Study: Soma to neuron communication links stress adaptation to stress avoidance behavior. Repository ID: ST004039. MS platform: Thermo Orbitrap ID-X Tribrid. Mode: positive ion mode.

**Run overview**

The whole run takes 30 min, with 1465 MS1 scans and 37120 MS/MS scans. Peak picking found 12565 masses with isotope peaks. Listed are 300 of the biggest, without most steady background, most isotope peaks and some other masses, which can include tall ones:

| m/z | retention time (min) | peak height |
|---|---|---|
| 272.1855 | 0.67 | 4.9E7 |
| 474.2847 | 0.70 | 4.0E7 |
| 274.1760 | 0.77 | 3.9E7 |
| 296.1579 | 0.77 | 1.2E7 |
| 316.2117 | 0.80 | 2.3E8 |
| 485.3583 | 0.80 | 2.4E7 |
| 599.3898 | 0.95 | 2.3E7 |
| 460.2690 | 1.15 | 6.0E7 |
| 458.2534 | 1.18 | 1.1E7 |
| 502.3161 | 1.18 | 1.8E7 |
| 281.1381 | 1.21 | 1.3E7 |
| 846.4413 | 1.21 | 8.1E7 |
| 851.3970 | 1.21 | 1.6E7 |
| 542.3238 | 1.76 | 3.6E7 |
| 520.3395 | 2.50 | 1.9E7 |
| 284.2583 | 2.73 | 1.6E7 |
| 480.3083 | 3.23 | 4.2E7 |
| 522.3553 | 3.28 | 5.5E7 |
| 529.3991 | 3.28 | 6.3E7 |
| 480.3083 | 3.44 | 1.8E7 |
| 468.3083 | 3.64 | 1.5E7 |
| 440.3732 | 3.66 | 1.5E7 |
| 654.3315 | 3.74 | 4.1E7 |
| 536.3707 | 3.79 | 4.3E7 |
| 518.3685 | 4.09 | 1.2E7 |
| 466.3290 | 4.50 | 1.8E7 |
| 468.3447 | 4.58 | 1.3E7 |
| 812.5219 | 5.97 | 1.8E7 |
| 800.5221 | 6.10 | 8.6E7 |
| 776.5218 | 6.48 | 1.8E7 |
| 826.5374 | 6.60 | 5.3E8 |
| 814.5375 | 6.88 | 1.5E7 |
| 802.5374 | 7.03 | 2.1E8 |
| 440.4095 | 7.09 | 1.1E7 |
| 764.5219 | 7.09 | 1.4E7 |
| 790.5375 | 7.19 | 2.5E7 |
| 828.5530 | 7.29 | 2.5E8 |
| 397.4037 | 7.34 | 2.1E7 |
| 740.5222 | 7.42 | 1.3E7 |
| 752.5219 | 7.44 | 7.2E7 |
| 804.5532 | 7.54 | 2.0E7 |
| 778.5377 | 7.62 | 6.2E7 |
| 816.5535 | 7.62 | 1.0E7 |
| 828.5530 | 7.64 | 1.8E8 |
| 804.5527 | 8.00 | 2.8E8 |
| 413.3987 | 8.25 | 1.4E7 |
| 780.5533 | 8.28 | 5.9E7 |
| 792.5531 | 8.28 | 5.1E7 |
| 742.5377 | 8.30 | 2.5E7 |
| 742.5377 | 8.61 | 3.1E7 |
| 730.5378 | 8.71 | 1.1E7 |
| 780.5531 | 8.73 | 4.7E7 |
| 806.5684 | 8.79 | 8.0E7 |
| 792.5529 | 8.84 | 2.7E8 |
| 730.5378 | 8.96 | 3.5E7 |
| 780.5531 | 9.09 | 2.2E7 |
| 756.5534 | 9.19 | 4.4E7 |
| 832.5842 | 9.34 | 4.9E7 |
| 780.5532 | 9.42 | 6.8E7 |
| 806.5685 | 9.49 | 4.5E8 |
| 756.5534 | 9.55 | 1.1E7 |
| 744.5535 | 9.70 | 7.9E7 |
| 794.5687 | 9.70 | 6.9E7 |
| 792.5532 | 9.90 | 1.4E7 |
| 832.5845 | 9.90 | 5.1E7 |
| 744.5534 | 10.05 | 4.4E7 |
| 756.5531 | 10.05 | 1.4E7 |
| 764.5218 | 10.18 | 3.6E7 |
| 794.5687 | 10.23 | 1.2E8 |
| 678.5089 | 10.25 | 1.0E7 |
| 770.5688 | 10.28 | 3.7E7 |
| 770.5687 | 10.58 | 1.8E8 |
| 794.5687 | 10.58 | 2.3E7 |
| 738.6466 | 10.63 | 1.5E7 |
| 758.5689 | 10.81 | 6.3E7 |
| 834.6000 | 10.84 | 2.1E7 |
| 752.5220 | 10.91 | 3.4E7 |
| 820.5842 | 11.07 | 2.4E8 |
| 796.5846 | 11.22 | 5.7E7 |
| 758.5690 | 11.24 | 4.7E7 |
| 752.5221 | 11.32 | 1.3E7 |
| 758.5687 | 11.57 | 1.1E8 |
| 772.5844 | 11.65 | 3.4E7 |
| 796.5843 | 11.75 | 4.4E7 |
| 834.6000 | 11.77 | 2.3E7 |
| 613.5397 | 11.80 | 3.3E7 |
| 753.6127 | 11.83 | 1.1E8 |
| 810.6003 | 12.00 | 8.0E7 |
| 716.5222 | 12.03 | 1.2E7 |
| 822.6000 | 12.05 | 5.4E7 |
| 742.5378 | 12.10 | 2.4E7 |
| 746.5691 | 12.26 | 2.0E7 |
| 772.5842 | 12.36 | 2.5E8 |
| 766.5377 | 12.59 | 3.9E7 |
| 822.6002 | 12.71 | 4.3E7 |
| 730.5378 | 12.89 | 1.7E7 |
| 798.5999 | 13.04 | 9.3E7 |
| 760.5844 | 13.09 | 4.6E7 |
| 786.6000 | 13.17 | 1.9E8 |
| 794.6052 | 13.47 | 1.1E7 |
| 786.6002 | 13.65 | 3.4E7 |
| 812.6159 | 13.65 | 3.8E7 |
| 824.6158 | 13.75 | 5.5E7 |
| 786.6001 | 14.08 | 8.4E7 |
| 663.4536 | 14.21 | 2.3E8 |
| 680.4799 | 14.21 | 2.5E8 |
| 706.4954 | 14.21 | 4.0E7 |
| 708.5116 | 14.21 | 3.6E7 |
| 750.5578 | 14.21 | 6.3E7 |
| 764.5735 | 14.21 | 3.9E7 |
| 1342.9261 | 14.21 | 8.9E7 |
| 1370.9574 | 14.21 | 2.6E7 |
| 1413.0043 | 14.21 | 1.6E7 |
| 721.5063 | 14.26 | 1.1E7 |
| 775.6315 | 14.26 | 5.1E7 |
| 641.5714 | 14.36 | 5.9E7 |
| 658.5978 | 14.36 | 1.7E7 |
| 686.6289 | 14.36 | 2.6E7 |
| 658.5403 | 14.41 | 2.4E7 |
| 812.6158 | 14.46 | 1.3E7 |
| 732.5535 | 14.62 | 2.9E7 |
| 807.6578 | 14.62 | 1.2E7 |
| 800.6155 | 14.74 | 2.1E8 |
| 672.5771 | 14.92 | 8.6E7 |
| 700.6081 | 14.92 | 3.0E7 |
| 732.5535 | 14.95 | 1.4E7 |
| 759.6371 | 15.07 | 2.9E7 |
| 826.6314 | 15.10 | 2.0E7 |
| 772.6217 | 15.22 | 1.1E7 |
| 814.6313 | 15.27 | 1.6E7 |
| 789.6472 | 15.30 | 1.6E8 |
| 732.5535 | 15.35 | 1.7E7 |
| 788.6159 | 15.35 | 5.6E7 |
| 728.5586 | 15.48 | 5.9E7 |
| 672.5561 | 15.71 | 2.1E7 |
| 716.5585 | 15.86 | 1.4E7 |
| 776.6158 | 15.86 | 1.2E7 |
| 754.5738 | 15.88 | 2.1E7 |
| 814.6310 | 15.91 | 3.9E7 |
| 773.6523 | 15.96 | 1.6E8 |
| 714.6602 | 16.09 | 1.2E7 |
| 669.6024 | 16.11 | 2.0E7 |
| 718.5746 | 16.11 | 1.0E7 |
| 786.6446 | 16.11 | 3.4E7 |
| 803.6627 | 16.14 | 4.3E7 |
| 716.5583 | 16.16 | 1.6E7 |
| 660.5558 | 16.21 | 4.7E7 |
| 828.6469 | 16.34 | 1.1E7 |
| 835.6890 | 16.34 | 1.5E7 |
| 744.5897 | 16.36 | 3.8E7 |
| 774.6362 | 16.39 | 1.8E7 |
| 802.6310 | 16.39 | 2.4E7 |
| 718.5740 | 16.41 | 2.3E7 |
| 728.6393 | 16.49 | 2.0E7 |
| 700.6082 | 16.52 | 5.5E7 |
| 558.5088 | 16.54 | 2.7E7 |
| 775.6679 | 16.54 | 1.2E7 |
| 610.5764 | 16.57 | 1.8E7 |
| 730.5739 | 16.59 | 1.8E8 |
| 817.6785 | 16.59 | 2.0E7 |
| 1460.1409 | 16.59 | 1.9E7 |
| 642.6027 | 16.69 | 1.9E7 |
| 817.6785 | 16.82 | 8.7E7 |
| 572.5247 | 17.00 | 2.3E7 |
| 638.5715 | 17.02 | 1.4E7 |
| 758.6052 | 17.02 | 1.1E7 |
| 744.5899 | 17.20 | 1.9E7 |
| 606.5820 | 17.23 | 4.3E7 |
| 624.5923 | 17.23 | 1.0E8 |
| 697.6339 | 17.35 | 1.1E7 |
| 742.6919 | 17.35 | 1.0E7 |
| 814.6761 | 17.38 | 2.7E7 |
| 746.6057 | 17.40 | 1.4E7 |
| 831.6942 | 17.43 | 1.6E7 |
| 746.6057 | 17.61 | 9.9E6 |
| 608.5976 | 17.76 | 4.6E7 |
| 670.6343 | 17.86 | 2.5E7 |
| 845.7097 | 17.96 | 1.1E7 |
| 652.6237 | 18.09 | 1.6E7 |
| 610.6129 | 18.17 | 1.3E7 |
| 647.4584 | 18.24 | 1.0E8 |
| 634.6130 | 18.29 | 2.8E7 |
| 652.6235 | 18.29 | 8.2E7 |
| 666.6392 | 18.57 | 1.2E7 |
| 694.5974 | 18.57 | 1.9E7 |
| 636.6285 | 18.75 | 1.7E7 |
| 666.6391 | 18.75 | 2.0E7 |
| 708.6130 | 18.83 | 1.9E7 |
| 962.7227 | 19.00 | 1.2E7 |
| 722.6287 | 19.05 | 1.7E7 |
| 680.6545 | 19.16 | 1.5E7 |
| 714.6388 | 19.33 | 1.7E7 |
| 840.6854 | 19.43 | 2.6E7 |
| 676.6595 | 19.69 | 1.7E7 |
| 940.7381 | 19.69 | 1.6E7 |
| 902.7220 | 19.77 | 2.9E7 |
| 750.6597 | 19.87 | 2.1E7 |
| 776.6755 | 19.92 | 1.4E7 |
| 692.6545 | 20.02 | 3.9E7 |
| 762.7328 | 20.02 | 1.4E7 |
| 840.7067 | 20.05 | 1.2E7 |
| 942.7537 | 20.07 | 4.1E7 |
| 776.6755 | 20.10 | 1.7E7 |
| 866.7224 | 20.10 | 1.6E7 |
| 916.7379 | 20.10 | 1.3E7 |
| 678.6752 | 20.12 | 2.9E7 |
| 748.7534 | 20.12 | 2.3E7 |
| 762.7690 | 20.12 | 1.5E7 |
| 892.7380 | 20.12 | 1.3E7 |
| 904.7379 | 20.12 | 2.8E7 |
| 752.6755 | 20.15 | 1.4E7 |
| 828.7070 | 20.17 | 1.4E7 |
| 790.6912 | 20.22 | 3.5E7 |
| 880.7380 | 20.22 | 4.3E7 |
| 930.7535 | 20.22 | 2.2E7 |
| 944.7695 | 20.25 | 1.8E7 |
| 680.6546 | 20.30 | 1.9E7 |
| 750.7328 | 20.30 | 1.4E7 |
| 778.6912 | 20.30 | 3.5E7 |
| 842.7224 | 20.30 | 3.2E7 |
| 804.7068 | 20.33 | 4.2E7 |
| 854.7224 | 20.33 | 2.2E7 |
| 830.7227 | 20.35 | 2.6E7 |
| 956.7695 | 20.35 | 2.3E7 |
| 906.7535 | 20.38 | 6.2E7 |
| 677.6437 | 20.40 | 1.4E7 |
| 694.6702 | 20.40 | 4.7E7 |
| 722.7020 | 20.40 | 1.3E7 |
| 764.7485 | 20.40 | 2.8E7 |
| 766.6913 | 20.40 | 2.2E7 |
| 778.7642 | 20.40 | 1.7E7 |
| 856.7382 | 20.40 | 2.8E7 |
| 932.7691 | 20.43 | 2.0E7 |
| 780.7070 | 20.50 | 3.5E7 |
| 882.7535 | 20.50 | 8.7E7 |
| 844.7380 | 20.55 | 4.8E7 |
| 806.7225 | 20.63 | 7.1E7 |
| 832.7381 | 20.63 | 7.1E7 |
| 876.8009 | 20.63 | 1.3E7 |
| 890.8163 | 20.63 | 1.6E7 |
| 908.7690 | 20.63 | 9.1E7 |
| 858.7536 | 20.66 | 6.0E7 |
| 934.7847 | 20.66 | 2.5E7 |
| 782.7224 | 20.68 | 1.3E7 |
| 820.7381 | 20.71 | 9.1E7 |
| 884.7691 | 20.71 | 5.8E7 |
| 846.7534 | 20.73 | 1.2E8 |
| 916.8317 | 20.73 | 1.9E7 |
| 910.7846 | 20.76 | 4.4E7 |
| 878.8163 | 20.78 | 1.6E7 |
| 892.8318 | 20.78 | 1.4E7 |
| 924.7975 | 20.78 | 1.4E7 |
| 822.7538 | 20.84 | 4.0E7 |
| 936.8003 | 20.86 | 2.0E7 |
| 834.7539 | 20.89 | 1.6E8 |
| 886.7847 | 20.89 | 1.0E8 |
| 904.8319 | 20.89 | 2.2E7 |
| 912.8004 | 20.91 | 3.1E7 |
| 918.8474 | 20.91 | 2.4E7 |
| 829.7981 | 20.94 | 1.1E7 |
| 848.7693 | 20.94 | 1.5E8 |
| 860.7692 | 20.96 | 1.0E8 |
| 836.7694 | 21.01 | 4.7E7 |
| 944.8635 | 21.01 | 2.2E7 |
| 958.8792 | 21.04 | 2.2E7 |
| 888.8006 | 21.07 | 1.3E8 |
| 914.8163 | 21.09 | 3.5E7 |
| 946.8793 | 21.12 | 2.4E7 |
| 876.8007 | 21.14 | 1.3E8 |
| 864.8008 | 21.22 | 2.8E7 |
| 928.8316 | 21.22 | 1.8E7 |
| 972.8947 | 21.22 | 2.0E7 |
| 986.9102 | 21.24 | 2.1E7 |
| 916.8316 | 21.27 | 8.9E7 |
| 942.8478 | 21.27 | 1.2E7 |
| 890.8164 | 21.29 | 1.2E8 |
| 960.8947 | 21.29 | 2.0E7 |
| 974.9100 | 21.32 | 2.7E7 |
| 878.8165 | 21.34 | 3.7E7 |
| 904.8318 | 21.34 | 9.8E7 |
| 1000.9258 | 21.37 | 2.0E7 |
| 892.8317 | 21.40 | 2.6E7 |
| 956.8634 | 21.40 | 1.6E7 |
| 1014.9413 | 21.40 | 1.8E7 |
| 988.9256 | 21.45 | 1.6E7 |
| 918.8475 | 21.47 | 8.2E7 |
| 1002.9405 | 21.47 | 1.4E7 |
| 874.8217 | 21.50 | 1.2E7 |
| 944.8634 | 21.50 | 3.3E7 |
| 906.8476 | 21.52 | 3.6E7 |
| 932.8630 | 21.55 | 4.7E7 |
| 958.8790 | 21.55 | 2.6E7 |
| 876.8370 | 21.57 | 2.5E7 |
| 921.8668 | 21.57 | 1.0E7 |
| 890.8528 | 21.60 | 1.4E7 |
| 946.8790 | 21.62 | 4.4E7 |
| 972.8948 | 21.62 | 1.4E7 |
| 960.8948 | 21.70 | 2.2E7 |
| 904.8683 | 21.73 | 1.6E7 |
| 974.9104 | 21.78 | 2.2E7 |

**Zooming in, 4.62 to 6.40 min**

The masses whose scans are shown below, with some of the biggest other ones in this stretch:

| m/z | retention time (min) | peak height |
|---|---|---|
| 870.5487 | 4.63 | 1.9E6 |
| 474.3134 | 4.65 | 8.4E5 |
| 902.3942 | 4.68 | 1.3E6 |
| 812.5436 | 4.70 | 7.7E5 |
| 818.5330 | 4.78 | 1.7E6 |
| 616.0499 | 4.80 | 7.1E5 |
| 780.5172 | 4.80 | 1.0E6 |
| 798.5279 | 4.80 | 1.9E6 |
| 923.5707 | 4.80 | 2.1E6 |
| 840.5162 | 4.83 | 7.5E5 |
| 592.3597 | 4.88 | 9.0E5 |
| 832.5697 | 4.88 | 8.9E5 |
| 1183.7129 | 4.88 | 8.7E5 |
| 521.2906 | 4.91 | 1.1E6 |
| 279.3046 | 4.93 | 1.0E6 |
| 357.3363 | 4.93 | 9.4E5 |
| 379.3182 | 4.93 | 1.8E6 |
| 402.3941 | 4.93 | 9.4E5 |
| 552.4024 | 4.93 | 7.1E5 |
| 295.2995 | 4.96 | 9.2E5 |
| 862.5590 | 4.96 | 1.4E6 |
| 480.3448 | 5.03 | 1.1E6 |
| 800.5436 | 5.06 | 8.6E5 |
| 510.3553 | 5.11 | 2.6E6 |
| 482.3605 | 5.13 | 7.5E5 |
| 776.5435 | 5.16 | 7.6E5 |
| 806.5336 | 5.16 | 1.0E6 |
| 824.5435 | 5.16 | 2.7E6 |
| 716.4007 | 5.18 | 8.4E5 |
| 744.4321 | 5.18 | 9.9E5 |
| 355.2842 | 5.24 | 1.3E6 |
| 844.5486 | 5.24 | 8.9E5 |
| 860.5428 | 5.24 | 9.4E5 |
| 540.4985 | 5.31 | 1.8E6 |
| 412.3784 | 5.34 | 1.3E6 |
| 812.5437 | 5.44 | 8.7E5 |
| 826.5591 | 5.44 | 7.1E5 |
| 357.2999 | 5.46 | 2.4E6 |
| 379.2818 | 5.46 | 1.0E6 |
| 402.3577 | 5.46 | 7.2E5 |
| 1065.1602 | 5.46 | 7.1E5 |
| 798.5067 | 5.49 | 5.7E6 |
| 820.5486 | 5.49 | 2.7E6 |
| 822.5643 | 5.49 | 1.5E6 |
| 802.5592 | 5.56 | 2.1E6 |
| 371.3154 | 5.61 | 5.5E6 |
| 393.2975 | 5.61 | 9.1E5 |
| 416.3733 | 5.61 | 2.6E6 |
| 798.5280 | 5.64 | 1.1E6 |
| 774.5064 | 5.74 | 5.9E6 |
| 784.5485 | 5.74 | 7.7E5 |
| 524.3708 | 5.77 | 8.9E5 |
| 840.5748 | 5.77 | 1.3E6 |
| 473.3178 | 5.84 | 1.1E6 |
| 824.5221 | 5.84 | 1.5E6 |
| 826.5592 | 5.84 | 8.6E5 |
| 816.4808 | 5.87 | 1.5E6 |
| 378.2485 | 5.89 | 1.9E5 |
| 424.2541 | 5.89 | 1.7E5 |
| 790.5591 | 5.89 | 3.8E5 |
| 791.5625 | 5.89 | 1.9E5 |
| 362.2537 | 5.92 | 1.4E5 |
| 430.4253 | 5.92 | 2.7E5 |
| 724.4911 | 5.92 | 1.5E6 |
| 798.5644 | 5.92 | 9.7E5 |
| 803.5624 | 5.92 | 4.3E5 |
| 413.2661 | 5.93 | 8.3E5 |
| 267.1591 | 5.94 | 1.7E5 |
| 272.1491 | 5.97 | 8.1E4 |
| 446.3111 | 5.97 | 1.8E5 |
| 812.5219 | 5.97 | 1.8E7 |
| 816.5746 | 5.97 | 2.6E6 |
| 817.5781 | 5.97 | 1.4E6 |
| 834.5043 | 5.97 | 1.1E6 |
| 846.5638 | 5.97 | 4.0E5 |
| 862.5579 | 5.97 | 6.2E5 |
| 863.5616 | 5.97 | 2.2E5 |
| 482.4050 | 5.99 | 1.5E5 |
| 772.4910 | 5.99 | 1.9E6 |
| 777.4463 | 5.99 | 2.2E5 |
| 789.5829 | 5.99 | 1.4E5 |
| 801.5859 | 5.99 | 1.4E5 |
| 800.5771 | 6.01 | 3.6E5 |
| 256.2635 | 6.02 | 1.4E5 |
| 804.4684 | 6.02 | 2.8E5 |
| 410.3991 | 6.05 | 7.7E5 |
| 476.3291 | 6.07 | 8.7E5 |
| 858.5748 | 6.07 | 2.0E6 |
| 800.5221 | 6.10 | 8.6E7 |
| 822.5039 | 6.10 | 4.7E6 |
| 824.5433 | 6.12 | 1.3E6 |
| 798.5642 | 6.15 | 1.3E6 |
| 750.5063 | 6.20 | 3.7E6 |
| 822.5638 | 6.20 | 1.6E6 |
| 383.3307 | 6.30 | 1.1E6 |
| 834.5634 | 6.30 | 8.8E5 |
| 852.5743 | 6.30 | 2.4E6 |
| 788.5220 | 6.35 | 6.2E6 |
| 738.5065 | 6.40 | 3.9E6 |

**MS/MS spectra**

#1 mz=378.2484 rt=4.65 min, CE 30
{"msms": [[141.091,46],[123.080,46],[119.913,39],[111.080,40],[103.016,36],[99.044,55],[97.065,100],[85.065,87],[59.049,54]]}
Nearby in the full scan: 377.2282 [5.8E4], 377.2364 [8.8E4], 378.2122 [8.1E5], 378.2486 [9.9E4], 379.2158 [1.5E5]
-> Tentative composition C18H36NO7+. The spectrum may be mixed.
Peak assignments: 59.049 = C3H7O+; 85.065 = C5H9O+; 97.065 = C6H9O+; 99.044 = C5H7O2+; 111.080 = C7H11O+; 123.080 = C8H11O+; 141.091 = C8H13O2+

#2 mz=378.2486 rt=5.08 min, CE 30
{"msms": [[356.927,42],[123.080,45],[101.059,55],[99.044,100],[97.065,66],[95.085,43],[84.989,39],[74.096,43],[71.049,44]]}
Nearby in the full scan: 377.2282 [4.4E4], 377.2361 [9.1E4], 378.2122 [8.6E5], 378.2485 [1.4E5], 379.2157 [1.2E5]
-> The ion is C18H36NO7+.
Peak assignments: 71.049 = C4H7O+; 74.096 = C4H12N+; 95.085 = C7H11+; 97.065 = C6H9O+; 99.044 = C5H7O2+; 101.059 = C5H9O2+; 123.080 = C8H11O+

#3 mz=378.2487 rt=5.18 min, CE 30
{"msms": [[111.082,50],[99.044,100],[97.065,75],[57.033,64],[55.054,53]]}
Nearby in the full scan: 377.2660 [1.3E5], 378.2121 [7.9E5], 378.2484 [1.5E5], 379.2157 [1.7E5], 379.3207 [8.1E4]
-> The ion is C18H36NO7+.
Peak assignments: 55.054 = C4H7+; 57.033 = C3H5O+; 97.065 = C6H9O+; 99.044 = C5H7O2+

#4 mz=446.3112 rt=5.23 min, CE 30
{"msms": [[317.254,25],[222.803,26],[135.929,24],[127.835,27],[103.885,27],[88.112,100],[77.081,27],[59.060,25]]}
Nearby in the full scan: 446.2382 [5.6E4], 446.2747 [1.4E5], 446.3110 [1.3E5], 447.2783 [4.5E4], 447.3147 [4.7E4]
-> By mass alone: 88.112 C5H14N+, 59.060 C2H7N2+. No formula scored well. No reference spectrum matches. The spectrum may be mixed.

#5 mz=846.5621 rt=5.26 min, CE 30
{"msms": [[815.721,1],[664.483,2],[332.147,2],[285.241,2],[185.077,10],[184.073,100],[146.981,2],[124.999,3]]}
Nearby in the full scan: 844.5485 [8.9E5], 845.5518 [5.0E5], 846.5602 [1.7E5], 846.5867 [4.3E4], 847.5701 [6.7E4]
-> Probably PC 40:8;O, C48H80NO9P, as [M+H]+.
Peak assignments: 184.073 = C5H15NO4P+

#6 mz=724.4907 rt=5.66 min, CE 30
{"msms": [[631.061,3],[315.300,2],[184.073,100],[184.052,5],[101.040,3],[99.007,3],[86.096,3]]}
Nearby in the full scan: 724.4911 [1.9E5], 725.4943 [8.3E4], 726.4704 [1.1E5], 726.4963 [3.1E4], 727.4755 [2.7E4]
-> [M+H]+ of PC 32:5, C40H70NO8P (rule-based lipid annotation). Only the total of carbons and double bonds is known.
Peak assignments: 184.073 = C5H15NO4P+

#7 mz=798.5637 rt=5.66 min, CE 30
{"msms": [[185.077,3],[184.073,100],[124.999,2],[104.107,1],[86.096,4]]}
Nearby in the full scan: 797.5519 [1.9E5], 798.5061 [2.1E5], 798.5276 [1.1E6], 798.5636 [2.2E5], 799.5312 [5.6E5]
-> [M+H]+ of PC 36:4;O, C44H80NO9P.
Peak assignments: 86.096 = C5H12N+; 184.073 = C5H15NO4P+

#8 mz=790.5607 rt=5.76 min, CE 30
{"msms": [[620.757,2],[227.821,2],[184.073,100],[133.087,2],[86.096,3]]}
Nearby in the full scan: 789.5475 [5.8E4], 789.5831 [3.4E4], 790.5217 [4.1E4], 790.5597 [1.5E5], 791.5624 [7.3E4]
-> Tentatively the lipid PC 34:2;O2 (C42H80NO10P, [M+H]+). This scan alone may not settle the call.
Peak assignments: 184.073 = C5H15NO4P+

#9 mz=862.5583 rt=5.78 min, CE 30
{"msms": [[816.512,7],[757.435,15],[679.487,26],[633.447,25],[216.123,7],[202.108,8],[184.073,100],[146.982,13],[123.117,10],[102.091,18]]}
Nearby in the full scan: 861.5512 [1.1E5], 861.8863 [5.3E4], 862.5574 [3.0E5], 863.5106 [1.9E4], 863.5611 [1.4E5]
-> Likely formula C48H80NO10P ([M+H]+, ion C48H81NO10P+). This scan alone may not settle the call.
Peak assignments: 102.091 = C5H12NO+; 123.117 = C9H15+; 184.073 = C5H15NO4P+; 202.108 = C9H16NO4+; 216.123 = C10H18NO4+; 633.447 = C34H66O8P+

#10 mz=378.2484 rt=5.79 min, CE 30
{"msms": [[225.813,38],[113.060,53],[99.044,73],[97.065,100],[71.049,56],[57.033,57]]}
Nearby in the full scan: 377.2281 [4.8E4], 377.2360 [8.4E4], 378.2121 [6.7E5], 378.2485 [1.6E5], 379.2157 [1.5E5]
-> Tentative composition C18H36NO7+. The spectrum may be mixed.
Peak assignments: 57.033 = C3H5O+; 71.049 = C4H7O+; 97.065 = C6H9O+; 99.044 = C5H7O2+; 113.060 = C6H9O2+

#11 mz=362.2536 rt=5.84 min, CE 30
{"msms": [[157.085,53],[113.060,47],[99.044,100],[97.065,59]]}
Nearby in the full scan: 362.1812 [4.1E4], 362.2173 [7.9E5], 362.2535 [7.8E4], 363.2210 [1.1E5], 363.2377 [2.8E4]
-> Tentative composition C18H36NO6+. The spectrum may be mixed.
Peak assignments: 97.065 = C6H9O+; 99.044 = C5H7O2+; 113.060 = C6H9O2+; 157.085 = C8H13O3+

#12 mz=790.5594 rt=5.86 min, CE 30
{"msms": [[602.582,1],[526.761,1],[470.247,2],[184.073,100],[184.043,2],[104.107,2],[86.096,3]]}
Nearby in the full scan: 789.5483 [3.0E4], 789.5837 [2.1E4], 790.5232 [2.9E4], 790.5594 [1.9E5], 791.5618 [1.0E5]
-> Probably PC 34:2;O2, C42H80NO10P, as [M+H]+.
Peak assignments: 184.073 = C5H15NO4P+

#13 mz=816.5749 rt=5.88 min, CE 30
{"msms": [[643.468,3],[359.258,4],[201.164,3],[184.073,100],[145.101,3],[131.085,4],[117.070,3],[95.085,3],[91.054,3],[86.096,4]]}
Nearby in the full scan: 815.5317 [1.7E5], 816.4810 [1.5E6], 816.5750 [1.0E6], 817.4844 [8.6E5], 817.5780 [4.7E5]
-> Probably PC 36:3;O2, C44H82NO10P, as [M+H]+. The spectrum may be mixed.
Peak assignments: 184.073 = C5H15NO4P+

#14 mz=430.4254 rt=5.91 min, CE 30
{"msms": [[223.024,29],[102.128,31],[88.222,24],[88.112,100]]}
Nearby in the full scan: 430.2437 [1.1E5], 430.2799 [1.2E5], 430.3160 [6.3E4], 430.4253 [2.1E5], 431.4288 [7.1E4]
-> Tentative composition C26H56NO3+. The spectrum may be mixed.
Peak assignments: 88.112 = C5H14N+; 102.128 = C6H16N+

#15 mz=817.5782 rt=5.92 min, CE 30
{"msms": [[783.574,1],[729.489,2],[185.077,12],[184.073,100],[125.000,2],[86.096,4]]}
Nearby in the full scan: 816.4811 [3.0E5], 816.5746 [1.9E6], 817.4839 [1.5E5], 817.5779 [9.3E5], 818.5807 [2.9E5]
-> Probably PC 36:3;O2, C44H82NO10P, as [M+H]+. What was isolated is the M+1 isotope of that ion.

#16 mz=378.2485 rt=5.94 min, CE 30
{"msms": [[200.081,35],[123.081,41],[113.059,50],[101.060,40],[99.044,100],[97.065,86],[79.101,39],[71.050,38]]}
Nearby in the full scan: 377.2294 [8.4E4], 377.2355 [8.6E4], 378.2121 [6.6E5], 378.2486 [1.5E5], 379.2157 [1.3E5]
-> Likely formula C18H32O7 ([M+NH4]+, ion C18H36NO7+). The spectrum may be mixed.
Peak assignments: 71.050 = C4H7O+; 97.065 = C6H9O+; 99.044 = C5H7O2+; 101.060 = C5H9O2+; 113.059 = C6H9O2+; 123.081 = C8H11O+

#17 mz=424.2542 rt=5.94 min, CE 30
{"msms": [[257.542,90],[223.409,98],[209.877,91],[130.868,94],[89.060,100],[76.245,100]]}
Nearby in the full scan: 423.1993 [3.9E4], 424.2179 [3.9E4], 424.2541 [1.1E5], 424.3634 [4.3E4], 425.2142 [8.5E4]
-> Tentative composition C19H38NO9+. Another ion of the same compound would help confirm this. Some main peaks are unassigned, so the spectrum may be mixed. The spectrum may be mixed.

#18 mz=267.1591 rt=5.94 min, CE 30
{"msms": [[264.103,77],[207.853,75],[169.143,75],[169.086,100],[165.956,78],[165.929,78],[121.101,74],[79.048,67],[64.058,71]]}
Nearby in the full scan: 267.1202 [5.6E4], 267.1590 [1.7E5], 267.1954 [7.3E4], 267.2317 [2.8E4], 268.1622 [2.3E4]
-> Tentative composition C15H23O4+. Some main peaks are unassigned, so the spectrum may be mixed.

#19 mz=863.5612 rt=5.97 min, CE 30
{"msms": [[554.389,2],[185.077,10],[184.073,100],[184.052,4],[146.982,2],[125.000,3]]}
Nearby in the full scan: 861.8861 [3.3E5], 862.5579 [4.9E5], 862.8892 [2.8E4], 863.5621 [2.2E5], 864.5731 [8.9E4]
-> Tentative composition C48H81NO10P+. What was isolated is the M+1 isotope of that ion.

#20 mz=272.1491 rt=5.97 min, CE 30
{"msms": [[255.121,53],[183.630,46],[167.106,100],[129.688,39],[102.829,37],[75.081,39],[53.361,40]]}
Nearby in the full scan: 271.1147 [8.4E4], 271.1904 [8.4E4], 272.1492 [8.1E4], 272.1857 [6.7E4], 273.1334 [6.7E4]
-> The ion is C13H22NO5+. The spectrum may be mixed.

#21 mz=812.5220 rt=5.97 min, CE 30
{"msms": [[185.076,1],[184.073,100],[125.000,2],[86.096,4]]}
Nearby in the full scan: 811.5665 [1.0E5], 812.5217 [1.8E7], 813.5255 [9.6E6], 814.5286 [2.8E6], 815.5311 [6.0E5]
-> Tentative composition C47H75NO8P+.
Peak assignments: 184.073 = C5H15NO4P+

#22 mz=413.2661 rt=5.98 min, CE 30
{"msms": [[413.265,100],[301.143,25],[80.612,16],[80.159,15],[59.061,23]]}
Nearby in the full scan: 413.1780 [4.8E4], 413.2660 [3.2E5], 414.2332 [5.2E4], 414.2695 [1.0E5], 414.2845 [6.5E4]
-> The ion is C24H38NaO4+. This scan alone may not settle the call.

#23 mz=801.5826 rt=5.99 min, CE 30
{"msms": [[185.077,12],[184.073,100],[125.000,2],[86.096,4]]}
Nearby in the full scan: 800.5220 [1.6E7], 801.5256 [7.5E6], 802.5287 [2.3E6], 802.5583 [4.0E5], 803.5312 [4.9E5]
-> Tentative composition C44H83NO9P+. Likely class: Glycerophospholipids. What was isolated is the M+1 isotope of that ion. The spectrum may be mixed.

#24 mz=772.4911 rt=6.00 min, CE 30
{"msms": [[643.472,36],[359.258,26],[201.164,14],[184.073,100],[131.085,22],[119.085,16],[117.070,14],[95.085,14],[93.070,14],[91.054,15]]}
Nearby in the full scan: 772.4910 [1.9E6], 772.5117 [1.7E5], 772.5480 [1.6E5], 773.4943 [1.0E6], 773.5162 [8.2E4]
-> Probably PC 36:9, C44H70NO8P, as [M+H]+. This scan alone may not settle the call.
Peak assignments: 91.054 = C7H7+; 93.070 = C7H9+; 95.085 = C7H11+; 117.070 = C9H9+; 119.085 = C9H11+; 131.085 = C10H11+; 184.073 = C5H15NO4P+; 201.164 = C15H21+; 359.258 = C23H35O3+; 643.472 = C43H63O4+

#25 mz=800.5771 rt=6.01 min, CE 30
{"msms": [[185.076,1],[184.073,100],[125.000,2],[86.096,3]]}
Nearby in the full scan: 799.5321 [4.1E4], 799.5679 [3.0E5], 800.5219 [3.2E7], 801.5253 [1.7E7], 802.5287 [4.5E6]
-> Tentative composition C44H83NO9P+. Likely class: Glycerophospholipids. The spectrum may be mixed.
Peak assignments: 184.073 = C5H15NO4P+

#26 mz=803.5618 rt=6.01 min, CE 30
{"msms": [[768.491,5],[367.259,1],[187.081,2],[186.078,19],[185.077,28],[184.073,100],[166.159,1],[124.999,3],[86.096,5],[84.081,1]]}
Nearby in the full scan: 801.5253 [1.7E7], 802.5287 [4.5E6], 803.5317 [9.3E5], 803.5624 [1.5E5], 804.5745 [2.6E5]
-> Tentative composition C43H81NO10P+. What was isolated is the M+1 isotope of that ion. The spectrum may be mixed.

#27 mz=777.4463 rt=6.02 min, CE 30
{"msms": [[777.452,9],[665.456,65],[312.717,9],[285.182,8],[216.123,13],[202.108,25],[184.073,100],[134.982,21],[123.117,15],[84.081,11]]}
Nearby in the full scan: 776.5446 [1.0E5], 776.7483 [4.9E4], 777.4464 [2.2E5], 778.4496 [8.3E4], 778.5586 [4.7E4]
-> By mass alone: 123.117 C9H15+, 84.081 C5H10N+. No formula scored well. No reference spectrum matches.

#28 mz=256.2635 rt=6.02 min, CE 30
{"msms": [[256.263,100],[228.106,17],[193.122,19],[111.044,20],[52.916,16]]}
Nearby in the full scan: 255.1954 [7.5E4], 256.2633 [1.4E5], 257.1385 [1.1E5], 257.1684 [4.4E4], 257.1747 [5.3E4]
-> Tentative composition C16H34NO+.

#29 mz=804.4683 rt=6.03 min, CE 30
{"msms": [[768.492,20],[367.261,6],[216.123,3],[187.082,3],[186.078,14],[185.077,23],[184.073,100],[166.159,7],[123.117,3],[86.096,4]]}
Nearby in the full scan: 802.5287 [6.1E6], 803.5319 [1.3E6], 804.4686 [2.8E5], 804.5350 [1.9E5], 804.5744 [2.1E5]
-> By mass alone: 166.159 C11H20N+. No formula scored well. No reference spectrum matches. The spectrum may be mixed.

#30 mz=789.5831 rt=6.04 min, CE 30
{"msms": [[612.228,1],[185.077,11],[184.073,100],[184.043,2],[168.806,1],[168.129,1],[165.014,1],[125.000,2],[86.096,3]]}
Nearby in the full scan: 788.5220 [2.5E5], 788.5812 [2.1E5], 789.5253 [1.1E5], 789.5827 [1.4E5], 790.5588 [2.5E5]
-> Tentative composition C43H83NO9P+. The spectrum may be mixed.

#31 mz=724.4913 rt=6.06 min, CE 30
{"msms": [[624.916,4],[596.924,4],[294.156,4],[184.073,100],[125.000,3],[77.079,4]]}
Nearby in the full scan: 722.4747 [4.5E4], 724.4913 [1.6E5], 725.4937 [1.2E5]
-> phosphatidylcholine; PC 32:5; C40H70NO8P; [M+H]+.
Peak assignments: 184.073 = C5H15NO4P+

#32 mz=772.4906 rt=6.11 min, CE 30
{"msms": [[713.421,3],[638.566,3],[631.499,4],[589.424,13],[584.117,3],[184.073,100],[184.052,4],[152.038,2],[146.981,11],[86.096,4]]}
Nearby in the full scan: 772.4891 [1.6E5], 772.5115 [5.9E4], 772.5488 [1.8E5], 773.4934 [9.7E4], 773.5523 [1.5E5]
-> Tentative composition C44H71NO8P+. This scan alone may not settle the call. The spectrum may be mixed.
Peak assignments: 86.096 = C5H12N+; 184.073 = C5H15NO4P+; 589.424 = C39H57O4+ (C5H14NO4P lost)

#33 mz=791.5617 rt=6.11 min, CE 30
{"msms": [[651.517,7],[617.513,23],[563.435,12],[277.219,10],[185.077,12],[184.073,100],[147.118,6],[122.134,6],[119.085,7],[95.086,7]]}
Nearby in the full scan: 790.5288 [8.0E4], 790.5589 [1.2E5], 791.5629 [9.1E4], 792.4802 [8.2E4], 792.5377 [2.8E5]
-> Tentatively the lipid PC 34:2;O2 (C42H80NO10P, [M+H]+). What was isolated is the M+1 isotope of that ion.

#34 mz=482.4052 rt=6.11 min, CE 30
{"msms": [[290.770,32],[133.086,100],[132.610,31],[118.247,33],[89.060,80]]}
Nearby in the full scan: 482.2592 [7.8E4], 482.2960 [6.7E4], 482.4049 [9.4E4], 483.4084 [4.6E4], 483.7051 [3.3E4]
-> Likely formula C25H52O7 ([M+NH4]+, ion C25H56NO7+). Likely class: Organooxygen compounds. This scan alone may not settle the call. The spectrum may be mixed.

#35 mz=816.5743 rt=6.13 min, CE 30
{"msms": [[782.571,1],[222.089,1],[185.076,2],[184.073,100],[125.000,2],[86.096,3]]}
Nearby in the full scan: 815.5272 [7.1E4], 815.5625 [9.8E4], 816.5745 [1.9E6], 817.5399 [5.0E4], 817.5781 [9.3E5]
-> Tentative composition C44H83NO10P+. Likely class: Glycerophospholipids.
Peak assignments: 184.073 = C5H15NO4P+

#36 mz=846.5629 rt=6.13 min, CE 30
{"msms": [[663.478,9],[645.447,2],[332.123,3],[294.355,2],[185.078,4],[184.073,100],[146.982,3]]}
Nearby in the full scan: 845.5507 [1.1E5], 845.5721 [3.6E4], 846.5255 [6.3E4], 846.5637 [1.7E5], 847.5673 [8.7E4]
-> Tentative composition C46H82NNaO9P+. Another ion of the same compound would help confirm this.

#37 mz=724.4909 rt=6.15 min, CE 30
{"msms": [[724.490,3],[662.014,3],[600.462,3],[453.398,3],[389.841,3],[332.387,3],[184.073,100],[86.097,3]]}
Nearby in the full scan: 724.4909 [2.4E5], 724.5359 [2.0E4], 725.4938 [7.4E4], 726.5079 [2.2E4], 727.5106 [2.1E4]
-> [M+H]+ of PC 32:5, C40H70NO8P (rule-based lipid annotation). Sum composition; the individual chains are not resolved.
Peak assignments: 184.073 = C5H15NO4P+; 724.490 = C40H71NO8P+ precursor

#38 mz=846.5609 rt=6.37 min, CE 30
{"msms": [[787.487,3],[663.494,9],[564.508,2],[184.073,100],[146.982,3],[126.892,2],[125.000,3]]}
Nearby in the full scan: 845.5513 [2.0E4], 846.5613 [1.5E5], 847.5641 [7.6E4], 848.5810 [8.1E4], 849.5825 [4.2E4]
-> Tentative composition C46H82NNaO9P+. Likely class: Glycerophospholipids. Another ion of the same compound would help confirm this.

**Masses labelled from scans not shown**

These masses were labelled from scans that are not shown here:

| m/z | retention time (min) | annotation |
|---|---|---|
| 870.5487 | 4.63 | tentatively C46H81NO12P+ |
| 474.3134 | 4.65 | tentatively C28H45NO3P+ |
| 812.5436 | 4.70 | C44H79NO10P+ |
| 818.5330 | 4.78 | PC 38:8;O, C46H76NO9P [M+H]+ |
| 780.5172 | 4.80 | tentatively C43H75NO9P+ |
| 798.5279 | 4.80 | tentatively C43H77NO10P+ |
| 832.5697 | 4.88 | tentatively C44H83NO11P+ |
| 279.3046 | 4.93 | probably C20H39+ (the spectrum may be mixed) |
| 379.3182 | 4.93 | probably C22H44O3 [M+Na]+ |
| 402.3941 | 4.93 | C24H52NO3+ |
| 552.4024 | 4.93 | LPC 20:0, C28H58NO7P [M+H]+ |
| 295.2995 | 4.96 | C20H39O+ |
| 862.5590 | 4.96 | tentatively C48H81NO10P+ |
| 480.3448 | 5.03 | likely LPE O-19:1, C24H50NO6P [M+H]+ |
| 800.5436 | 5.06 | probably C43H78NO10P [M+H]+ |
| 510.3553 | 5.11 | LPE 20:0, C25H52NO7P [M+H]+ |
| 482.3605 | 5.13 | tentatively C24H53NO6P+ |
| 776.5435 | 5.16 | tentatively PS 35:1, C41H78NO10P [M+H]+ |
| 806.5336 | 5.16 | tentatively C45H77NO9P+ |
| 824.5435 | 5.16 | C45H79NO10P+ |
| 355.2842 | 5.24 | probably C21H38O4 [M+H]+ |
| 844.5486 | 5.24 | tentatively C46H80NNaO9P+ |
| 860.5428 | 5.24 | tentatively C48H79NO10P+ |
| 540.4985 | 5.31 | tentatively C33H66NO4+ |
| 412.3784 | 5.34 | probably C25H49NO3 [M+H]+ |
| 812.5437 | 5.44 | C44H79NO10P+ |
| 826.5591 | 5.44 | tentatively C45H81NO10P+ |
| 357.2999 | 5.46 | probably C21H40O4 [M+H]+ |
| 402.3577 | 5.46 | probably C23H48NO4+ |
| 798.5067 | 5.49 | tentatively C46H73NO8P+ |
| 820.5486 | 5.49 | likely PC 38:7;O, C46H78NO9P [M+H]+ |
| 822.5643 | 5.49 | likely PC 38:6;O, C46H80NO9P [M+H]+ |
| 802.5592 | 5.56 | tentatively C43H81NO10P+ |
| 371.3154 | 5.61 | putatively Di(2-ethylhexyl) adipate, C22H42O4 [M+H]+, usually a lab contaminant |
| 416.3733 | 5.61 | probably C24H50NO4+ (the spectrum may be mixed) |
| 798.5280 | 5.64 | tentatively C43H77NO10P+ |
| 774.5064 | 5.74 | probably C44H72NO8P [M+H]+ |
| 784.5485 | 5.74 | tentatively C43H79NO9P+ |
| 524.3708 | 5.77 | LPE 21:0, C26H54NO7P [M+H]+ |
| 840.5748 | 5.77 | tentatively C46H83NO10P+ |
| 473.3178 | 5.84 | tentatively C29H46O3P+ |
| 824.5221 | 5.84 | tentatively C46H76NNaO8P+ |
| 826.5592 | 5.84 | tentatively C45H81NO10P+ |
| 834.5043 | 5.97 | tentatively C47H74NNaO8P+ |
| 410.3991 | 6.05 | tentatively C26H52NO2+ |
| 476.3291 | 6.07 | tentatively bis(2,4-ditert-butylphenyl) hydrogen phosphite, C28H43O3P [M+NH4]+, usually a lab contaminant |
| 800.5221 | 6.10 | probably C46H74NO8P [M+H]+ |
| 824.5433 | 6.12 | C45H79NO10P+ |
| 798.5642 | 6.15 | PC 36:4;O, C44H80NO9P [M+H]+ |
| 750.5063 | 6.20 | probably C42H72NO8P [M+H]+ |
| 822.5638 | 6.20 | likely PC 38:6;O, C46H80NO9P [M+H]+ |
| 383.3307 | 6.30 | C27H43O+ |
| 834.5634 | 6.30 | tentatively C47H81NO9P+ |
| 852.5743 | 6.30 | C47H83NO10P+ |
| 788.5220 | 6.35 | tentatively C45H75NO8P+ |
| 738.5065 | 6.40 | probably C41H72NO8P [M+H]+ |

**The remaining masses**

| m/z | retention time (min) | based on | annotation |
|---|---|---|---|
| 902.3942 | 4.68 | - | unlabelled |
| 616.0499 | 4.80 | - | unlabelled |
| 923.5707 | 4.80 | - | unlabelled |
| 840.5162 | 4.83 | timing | probably [M+Na]+ of the molecule that gives 818.5330 (PC 38:8;O) |
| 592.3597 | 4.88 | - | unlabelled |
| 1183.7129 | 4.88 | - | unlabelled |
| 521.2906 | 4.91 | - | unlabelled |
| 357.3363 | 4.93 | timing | probably [M+H]+ of the molecule that gives 379.3182 (C22H44O3) |
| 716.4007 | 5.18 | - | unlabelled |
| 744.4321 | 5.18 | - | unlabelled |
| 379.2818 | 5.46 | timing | probably [M+Na]+ of the molecule that gives 357.2999 (C21H40O4) |
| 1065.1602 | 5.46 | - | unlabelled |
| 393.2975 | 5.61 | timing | probably [M+Na]+ of the molecule that gives 371.3154 (putatively Di(2-ethylhexyl) adipate), usually a lab contaminant |
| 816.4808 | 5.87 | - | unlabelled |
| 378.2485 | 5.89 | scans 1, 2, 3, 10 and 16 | probably C18H32O7 [M+NH4]+ (the spectrum may be mixed) |
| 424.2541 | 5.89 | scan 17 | tentatively C19H38NO9+ (the spectrum may be mixed) |
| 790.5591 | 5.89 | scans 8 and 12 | likely PC 34:2;O2, C42H80NO10P [M+H]+ |
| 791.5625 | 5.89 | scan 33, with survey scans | probably an isotope peak of 790.5591 |
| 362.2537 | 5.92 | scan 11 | tentatively C18H36NO6+ (the spectrum may be mixed) |
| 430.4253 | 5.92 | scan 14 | tentatively C26H56NO3+ (the spectrum may be mixed) |
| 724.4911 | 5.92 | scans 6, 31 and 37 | PC 32:5, C40H70NO8P [M+H]+ |
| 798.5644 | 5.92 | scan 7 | PC 36:4;O, C44H80NO9P [M+H]+ |
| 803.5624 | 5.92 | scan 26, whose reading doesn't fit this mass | unlabelled |
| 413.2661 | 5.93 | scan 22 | probably C24H38NaO4+ |
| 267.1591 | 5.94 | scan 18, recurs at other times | tentatively C15H23O4+ (the spectrum may be mixed) (perhaps background, or a peak's tail) |
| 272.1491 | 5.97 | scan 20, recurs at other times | probably C13H22NO5+ (the spectrum may be mixed) (perhaps background, or a peak's tail) |
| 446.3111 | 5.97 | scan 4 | unlabelled |
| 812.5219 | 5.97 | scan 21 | tentatively C47H75NO8P+ |
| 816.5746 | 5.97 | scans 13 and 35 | likely PC 36:3;O2, C44H82NO10P [M+H]+ (the spectrum may be mixed) |
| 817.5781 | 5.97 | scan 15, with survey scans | probably an isotope peak of 816.5746 |
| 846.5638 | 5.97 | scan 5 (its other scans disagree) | likely PC 40:8;O, C48H80NO9P [M+H]+ |
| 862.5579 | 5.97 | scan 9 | probably C48H80NO10P [M+H]+ |
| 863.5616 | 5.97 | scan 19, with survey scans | probably an isotope peak of 862.5579 |
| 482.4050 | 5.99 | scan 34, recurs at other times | probably C25H52O7 [M+NH4]+ (the spectrum may be mixed) (perhaps background, or a peak's tail) |
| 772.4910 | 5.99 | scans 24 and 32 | likely PC 36:9, C44H70NO8P [M+H]+ |
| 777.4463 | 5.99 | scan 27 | unlabelled |
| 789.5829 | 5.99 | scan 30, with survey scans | probably an isotope peak of 788.5806 |
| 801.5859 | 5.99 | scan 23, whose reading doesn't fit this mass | unlabelled |
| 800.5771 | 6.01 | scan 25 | tentatively C44H83NO9P+ (the spectrum may be mixed) |
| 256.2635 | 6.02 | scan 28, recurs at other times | tentatively C16H34NO+ (perhaps background, or a peak's tail) |
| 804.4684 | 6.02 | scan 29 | unlabelled |
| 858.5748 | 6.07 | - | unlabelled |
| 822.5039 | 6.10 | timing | probably [M+Na]+ of the molecule that gives 800.5221 (C46H74NO8P) |

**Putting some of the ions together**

- At 4.78 min, 2 masses probably come from one molecule, PC 38:8;O (C46H76NO9P): 818.5330 [M+H]+ and 840.5162 [M+Na]+.
- At 4.93 min, 2 masses probably come from one molecule, C22H44O3: 379.3182 [M+Na]+ and 357.3363 [M+H]+.
- At 5.46 min, 2 masses probably come from one molecule, C21H40O4: 357.2999 [M+H]+ and 379.2818 [M+Na]+.
- At 5.61 min, 2 masses probably come from one molecule, putatively Di(2-ethylhexyl) adipate (C22H42O4), usually a lab contaminant: 371.3154 [M+H]+ and 393.2975 [M+Na]+.
- At 6.10 min, 2 masses probably come from one molecule, C46H74NO8P: 800.5221 [M+H]+ and 822.5039 [M+Na]+.